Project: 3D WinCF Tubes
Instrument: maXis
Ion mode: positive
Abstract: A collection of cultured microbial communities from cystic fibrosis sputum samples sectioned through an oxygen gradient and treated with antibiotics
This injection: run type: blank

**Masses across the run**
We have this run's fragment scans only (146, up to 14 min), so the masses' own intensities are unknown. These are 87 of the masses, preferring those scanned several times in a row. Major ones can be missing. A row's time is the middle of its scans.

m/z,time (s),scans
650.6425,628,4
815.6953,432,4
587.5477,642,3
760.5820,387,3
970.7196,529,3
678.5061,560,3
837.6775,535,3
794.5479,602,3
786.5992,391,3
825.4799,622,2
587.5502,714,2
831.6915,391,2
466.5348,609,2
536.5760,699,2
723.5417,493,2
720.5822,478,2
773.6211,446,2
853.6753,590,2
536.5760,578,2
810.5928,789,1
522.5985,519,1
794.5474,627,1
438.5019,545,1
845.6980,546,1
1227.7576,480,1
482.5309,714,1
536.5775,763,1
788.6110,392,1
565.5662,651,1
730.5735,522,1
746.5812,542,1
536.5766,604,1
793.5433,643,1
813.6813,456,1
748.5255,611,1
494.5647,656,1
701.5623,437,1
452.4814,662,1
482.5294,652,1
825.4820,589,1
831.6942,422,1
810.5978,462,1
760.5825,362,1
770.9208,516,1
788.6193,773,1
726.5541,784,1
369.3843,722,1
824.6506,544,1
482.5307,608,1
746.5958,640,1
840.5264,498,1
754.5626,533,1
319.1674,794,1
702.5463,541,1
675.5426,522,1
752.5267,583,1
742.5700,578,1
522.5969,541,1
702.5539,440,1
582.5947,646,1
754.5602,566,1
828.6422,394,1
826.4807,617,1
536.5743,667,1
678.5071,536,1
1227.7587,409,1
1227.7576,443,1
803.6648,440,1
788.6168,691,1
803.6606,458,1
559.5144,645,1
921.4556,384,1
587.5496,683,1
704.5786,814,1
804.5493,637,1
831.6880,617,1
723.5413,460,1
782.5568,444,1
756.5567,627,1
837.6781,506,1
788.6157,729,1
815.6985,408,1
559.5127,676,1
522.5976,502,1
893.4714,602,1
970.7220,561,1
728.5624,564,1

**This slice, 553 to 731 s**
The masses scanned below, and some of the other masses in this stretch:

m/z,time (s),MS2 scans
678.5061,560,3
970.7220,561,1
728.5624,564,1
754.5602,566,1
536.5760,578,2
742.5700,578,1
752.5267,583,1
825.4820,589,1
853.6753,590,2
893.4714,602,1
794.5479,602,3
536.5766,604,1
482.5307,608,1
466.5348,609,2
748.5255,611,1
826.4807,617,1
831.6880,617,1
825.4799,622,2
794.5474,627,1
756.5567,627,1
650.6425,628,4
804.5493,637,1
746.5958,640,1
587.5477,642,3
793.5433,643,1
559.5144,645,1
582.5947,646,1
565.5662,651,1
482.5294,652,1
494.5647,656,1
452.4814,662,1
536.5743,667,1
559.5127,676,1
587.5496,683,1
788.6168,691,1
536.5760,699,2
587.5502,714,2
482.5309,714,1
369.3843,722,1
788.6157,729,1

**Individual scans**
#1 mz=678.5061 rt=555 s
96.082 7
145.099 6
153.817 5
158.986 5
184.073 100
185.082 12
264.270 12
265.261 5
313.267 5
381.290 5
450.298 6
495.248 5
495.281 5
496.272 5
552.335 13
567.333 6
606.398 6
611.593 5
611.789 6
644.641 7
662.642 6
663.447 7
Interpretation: Lipid: PC 28:0 (C36H72NO8P, [M+H]+).
Annotated peaks:
- 450.298: C22H45NO6P+

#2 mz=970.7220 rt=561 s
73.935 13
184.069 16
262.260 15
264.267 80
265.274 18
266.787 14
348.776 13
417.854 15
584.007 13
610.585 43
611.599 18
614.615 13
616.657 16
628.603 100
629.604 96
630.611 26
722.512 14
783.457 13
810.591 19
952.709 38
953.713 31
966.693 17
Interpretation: Ion C54H100NO13+, likely [M+H]+ of C54H99NO13; structure open. Class: Sphingolipids.
Annotated peaks:
- 264.267: C18H34N+
- 610.585: C42H76NO+
- 611.599: C39H79O4+
- 628.603: C42H78NO2+
- 629.604: C39H81O5+
- 630.611: C42H80NO2+
- 722.512: C41H72NO9+
- 810.591: C42H84NO13+ loss of C12H16
- 952.709: C54H98NO12+ loss of H2O

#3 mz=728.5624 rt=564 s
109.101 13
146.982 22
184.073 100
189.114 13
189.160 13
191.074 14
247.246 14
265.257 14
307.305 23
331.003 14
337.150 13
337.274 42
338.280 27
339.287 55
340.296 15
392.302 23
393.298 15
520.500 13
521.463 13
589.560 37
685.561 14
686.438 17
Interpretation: Tentative composition C41H79NO7P+. This scan alone may not settle the call.

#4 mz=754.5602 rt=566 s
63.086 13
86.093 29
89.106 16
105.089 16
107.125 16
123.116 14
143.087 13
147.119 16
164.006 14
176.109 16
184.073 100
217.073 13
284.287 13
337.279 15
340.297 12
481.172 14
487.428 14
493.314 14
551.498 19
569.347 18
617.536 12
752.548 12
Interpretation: Low-mass fragments fit 105.089 C5H13O2+, 89.106 C4H13N2+.

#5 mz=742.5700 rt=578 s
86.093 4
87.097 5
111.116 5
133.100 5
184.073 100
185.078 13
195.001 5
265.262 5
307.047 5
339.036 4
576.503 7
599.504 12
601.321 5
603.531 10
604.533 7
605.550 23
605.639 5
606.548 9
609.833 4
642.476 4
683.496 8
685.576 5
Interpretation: Tentatively the lipid PC O-34:3 (C42H80NO7P, [M+H]+). This scan alone may not settle the call.
Annotated peaks:
- 111.116: C8H15+
- 133.100: C10H13+
- 599.504: C39H67O4+
- 603.531: C39H71O4+ loss of C3H10NO3P
- 605.550: C39H73O4+ loss of C3H8NO3P
- 683.496: C39H72O7P+ loss of C3H9N

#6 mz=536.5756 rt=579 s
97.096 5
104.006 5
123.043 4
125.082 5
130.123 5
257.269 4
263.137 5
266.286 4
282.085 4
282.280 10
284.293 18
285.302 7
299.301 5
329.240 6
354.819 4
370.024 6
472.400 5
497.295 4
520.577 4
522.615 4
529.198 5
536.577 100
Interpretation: Ranked ion formulas (unconfirmed): C36H74NO+ 0.24. Low-mass fragments fit 130.123 C7H16NO+.

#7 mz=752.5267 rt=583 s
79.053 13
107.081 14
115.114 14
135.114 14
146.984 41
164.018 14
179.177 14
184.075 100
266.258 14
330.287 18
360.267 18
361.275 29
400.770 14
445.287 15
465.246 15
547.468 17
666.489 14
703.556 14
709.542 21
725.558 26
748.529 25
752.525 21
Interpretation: Tentative composition C40H76NNaO8P+. Another ion of the same compound would help confirm this.
Annotated peaks:
- 79.053: C6H7+
- 146.984: C4H4O4P+
- 752.525: C40H76NNaO8P+ (precursor)

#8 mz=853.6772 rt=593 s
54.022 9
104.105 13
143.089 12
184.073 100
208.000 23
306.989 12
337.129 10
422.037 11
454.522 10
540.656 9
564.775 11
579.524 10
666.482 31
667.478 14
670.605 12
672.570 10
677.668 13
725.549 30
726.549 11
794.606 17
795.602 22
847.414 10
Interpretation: Tentative composition C49H94N2O7P+.
Annotated peaks:
- 104.105: C5H14NO+
- 208.000: C5H7NO6P+
- 666.482: C38H69NO6P+ loss of C11H25NO
- 667.478: C37H68N2O6P+ loss of C12H26O
- 725.549: C42H78O7P+ loss of C7H16N2
- 794.606: C46H85NO7P+ loss of C3H9N
- 795.602: C45H84N2O7P+ loss of C4H10

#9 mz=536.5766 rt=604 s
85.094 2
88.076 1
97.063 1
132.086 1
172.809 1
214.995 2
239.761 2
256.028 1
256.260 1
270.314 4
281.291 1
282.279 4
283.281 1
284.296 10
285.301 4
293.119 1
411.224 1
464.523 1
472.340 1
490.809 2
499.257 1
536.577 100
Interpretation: Tentative composition C36H74NO+.

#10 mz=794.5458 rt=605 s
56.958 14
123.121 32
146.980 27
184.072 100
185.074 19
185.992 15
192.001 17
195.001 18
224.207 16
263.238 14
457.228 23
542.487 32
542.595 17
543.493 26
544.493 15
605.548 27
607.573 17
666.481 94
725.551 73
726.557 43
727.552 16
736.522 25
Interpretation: Tentatively the lipid PC 36:7 (C44H74NO8P, [M+NH4]+). The selected precursor is its M+1 isotope peak.

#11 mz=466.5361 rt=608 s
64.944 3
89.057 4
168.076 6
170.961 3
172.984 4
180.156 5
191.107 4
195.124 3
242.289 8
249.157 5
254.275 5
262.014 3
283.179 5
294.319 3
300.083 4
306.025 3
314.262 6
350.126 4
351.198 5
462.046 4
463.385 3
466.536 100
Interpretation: Tentative composition C32H68N+. This scan alone may not settle the call.

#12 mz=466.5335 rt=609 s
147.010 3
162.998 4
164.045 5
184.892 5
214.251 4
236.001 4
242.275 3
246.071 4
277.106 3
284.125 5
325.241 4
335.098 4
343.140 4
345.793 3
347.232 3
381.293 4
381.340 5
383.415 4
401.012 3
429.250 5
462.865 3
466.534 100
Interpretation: Tentative composition C32H68N+.

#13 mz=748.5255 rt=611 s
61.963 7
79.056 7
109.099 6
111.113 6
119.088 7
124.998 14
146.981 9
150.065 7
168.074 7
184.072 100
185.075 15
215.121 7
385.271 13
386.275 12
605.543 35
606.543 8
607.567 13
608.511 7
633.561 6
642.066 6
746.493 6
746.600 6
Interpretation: Tentative composition C43H75NO7P+.
Annotated peaks:
- 606.543: C38H72NO4+ loss of C5H3O3P
- 608.511: C37H71NO3P+ loss of C6H4O4

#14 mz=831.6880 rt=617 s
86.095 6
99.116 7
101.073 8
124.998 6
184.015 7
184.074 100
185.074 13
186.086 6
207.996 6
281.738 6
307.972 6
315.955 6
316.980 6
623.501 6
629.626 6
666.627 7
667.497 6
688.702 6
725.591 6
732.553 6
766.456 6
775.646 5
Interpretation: Tentative composition C47H96N2O7P+.
Annotated peaks:
- 86.095: C5H12N+
- 99.116: C7H15+
- 124.998: C4HN2O3+
- 184.015: C7H7NO3P+
- 623.501: C34H72O7P+
- 629.626: C43H81O2+

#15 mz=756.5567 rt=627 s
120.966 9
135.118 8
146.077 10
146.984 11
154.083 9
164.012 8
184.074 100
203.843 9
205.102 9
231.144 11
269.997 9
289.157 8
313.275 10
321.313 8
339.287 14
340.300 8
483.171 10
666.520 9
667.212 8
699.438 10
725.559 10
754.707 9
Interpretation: Ion C42H79NO8P+, likely [M+H]+ of C42H78NO8P; structure open. Class: Glycerophospholipids.
Annotated peaks:
- 146.984: C4H4O4P+
- 205.102: C16H13+
- 321.313: C22H41O+
- 339.287: C21H39O3+
- 340.300: C24H38N+
- 666.520: C39H73NO5P+ loss of C3H6O3

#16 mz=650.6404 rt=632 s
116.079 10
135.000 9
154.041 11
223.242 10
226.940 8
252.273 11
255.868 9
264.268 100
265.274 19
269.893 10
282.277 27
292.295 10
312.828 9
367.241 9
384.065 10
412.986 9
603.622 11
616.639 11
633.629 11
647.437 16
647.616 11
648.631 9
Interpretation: [M+H]+ of Cer 18:1;O2/24:0, C42H83NO3 (rule-based lipid annotation).
Annotated peaks:
- 223.242: C16H31+
- 264.268: C18H34N+
- 282.277: C18H36NO+

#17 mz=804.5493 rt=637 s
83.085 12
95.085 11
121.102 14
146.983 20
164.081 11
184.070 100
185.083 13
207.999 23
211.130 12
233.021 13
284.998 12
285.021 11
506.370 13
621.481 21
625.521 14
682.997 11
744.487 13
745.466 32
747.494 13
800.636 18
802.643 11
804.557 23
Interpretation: Tentative composition C46H79NO8P+. This scan alone may not settle the call.

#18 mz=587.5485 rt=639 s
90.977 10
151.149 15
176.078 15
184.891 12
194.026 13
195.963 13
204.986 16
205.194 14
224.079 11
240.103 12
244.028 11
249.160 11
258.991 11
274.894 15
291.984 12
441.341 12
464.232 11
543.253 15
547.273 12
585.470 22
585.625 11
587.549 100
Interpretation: Tentative composition C36H72N2NaO2+. Another ion of the same compound would help confirm this. Much of the strong signal is not assigned to this ion.

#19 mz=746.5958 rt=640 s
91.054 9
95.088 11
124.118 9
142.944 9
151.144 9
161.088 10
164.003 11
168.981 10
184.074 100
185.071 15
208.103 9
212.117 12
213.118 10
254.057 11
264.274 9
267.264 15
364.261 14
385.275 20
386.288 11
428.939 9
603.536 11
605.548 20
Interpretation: Low-mass fragments fit 91.054 C7H7+.

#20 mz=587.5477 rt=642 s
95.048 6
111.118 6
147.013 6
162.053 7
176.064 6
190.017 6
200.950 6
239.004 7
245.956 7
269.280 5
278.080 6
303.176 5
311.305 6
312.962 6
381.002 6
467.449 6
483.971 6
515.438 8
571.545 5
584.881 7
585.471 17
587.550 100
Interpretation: Tentative composition C36H72N2NaO2+. Another ion of the same compound would help confirm this.

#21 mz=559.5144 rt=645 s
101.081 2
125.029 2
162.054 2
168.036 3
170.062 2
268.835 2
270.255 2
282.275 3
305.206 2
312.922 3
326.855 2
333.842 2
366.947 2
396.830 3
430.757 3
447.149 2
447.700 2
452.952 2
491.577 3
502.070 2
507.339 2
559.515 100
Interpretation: Tentative composition C34H68N2NaO2+. Another ion of the same compound would help confirm this.

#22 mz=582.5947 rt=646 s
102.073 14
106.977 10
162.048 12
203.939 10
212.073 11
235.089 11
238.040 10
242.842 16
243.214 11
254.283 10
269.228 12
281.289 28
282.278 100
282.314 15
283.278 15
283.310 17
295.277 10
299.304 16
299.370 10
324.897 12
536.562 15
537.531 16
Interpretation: Tentative composition C36H76N3O2+. Another ion of the same compound would help confirm this.
Annotated peaks:
- 254.283: C17H36N+
- 269.228: C20H29+
- 282.278: C18H36NO+
- 282.314: C19H40N+
- 283.310: C18H39N2+
- 299.304: C18H39N2O+
- 537.531: C34H69N2O2+ loss of C2H7N

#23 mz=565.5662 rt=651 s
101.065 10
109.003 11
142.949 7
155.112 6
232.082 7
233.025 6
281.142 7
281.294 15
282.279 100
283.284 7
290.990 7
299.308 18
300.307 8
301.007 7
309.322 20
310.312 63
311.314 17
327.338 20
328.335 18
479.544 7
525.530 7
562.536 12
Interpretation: Tentative composition C36H73N2O2+.
Possible structures for C36H72N2O2 [M+H]+ (probability):
- N-[2-(hexadecanoylamino)ethyl]octadecanamide, CCCCCCCCCCCCCCCCCC(=O)NCCNC(=O)CCCCCCCCCCCCCCC: 20%
- N-[4-(hexadecanoylamino)butyl]hexadecanamide, CCCCCCCCCCCCCCCC(=O)NCCCCNC(=O)CCCCCCCCCCCCCCC: 5%
- not listed: 75%
Annotated peaks:
- 281.294: C18H37N2+
- 282.279: C18H36NO+
- 310.312: C20H40NO+
- 327.338: C20H43N2O+
- 525.530: C33H69N2O2+ loss of C3H4

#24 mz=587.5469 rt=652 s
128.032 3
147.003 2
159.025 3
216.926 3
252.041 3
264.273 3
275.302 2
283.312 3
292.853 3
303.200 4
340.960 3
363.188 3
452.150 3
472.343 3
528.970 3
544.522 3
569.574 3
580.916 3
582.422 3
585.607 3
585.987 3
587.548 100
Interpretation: Tentative composition C36H72N2NaO2+. Another ion of the same compound would help confirm this.

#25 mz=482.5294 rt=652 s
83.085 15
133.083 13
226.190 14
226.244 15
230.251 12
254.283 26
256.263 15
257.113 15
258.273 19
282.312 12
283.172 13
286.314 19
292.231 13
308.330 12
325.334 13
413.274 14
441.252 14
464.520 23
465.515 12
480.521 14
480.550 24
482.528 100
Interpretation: Composition C32H68NO+; not identified further. This scan alone may not settle the call. Much of the strong signal is not assigned to this ion.

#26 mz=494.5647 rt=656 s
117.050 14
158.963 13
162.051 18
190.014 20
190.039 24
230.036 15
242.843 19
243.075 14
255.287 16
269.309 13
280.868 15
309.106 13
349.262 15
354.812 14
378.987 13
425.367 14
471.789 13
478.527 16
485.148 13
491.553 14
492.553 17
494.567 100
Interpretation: Tentative composition C34H72N+. Much of the strong signal is not assigned to this ion.

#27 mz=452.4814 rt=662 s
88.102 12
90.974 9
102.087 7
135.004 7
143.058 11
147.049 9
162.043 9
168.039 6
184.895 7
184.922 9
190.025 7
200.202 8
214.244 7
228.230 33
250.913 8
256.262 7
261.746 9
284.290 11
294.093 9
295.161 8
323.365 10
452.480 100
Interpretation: Tentative composition C30H62NO+.

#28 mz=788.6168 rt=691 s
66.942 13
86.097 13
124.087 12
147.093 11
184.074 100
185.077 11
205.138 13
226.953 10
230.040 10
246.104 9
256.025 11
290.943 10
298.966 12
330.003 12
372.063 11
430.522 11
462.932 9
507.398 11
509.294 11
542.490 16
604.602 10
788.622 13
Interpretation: Level 3: PC 36:1 | C44H86NO8P | [M+H]+.
Annotated peaks:
- 86.097: C5H12N+
- 230.040: C5H13NO7P+
- 604.602: C40H78NO2+ loss of C4H9O6P
- 788.622: C44H87NO8P+ (precursor)

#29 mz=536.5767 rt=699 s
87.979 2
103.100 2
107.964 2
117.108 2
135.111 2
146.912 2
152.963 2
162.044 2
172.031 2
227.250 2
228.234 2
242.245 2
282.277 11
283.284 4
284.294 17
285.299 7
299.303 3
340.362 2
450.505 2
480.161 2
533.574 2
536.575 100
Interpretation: Ranked ion formulas (unconfirmed): C36H74NO+ 0.36. Low-mass fragments fit 135.111 C5H15N2O2+.

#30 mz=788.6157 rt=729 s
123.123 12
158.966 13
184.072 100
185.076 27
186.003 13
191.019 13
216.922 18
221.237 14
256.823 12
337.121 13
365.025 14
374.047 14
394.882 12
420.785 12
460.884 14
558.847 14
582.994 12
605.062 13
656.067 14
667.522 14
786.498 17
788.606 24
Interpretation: PC 36:1, C44H86NO8P, [M+H]+; phosphatidylcholine by its class-specific fragments. Sum composition; the individual chains are not resolved.
Annotated peaks:
- 667.522: C36H76O8P+ loss of C8H11N
- 788.606: C44H87NO8P+ (precursor)

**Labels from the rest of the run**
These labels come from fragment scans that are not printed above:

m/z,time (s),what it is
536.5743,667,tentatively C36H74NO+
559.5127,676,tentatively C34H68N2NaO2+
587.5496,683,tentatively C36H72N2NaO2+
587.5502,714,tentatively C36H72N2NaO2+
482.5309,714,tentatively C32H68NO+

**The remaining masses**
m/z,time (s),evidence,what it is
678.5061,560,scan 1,"PC 28:0, C36H72NO8P [M+H]+"
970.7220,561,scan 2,probably C54H99NO13 [M+H]+
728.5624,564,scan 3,tentatively C41H79NO7P+
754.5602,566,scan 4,unknown
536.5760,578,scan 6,unknown
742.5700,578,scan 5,"tentatively PC O-34:3, C42H80NO7P [M+H]+"
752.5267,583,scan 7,tentatively C40H76NNaO8P+
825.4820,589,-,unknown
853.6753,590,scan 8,tentatively C49H94N2O7P+
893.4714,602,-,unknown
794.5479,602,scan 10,perhaps an isotope peak of C44H78N2O8P+
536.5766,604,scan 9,tentatively C36H74NO+
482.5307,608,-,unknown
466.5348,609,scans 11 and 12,tentatively C32H68N+
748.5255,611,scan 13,tentatively C43H75NO7P+
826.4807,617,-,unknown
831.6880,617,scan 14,tentatively C47H96N2O7P+
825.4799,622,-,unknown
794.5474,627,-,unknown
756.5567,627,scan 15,probably C42H78NO8P [M+H]+
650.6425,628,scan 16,"Cer 18:1;O2/24:0, C42H83NO3 [M+H]+"
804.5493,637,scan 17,tentatively C46H79NO8P+
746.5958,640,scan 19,unknown
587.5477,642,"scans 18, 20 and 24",tentatively C36H72N2NaO2+ (the spectrum may be mixed)
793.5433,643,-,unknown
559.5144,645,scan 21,tentatively C34H68N2NaO2+
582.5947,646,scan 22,tentatively C36H76N3O2+
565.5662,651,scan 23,tentatively C36H73N2O2+
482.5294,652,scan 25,probably C32H68NO+ (the spectrum may be mixed)
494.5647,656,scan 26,tentatively C34H72N+ (the spectrum may be mixed)
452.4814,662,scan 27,tentatively C30H62NO+
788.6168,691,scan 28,"PC 36:1, C44H86NO8P [M+H]+"
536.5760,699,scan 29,unknown
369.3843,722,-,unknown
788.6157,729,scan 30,"PC 36:1, C44H86NO8P [M+H]+"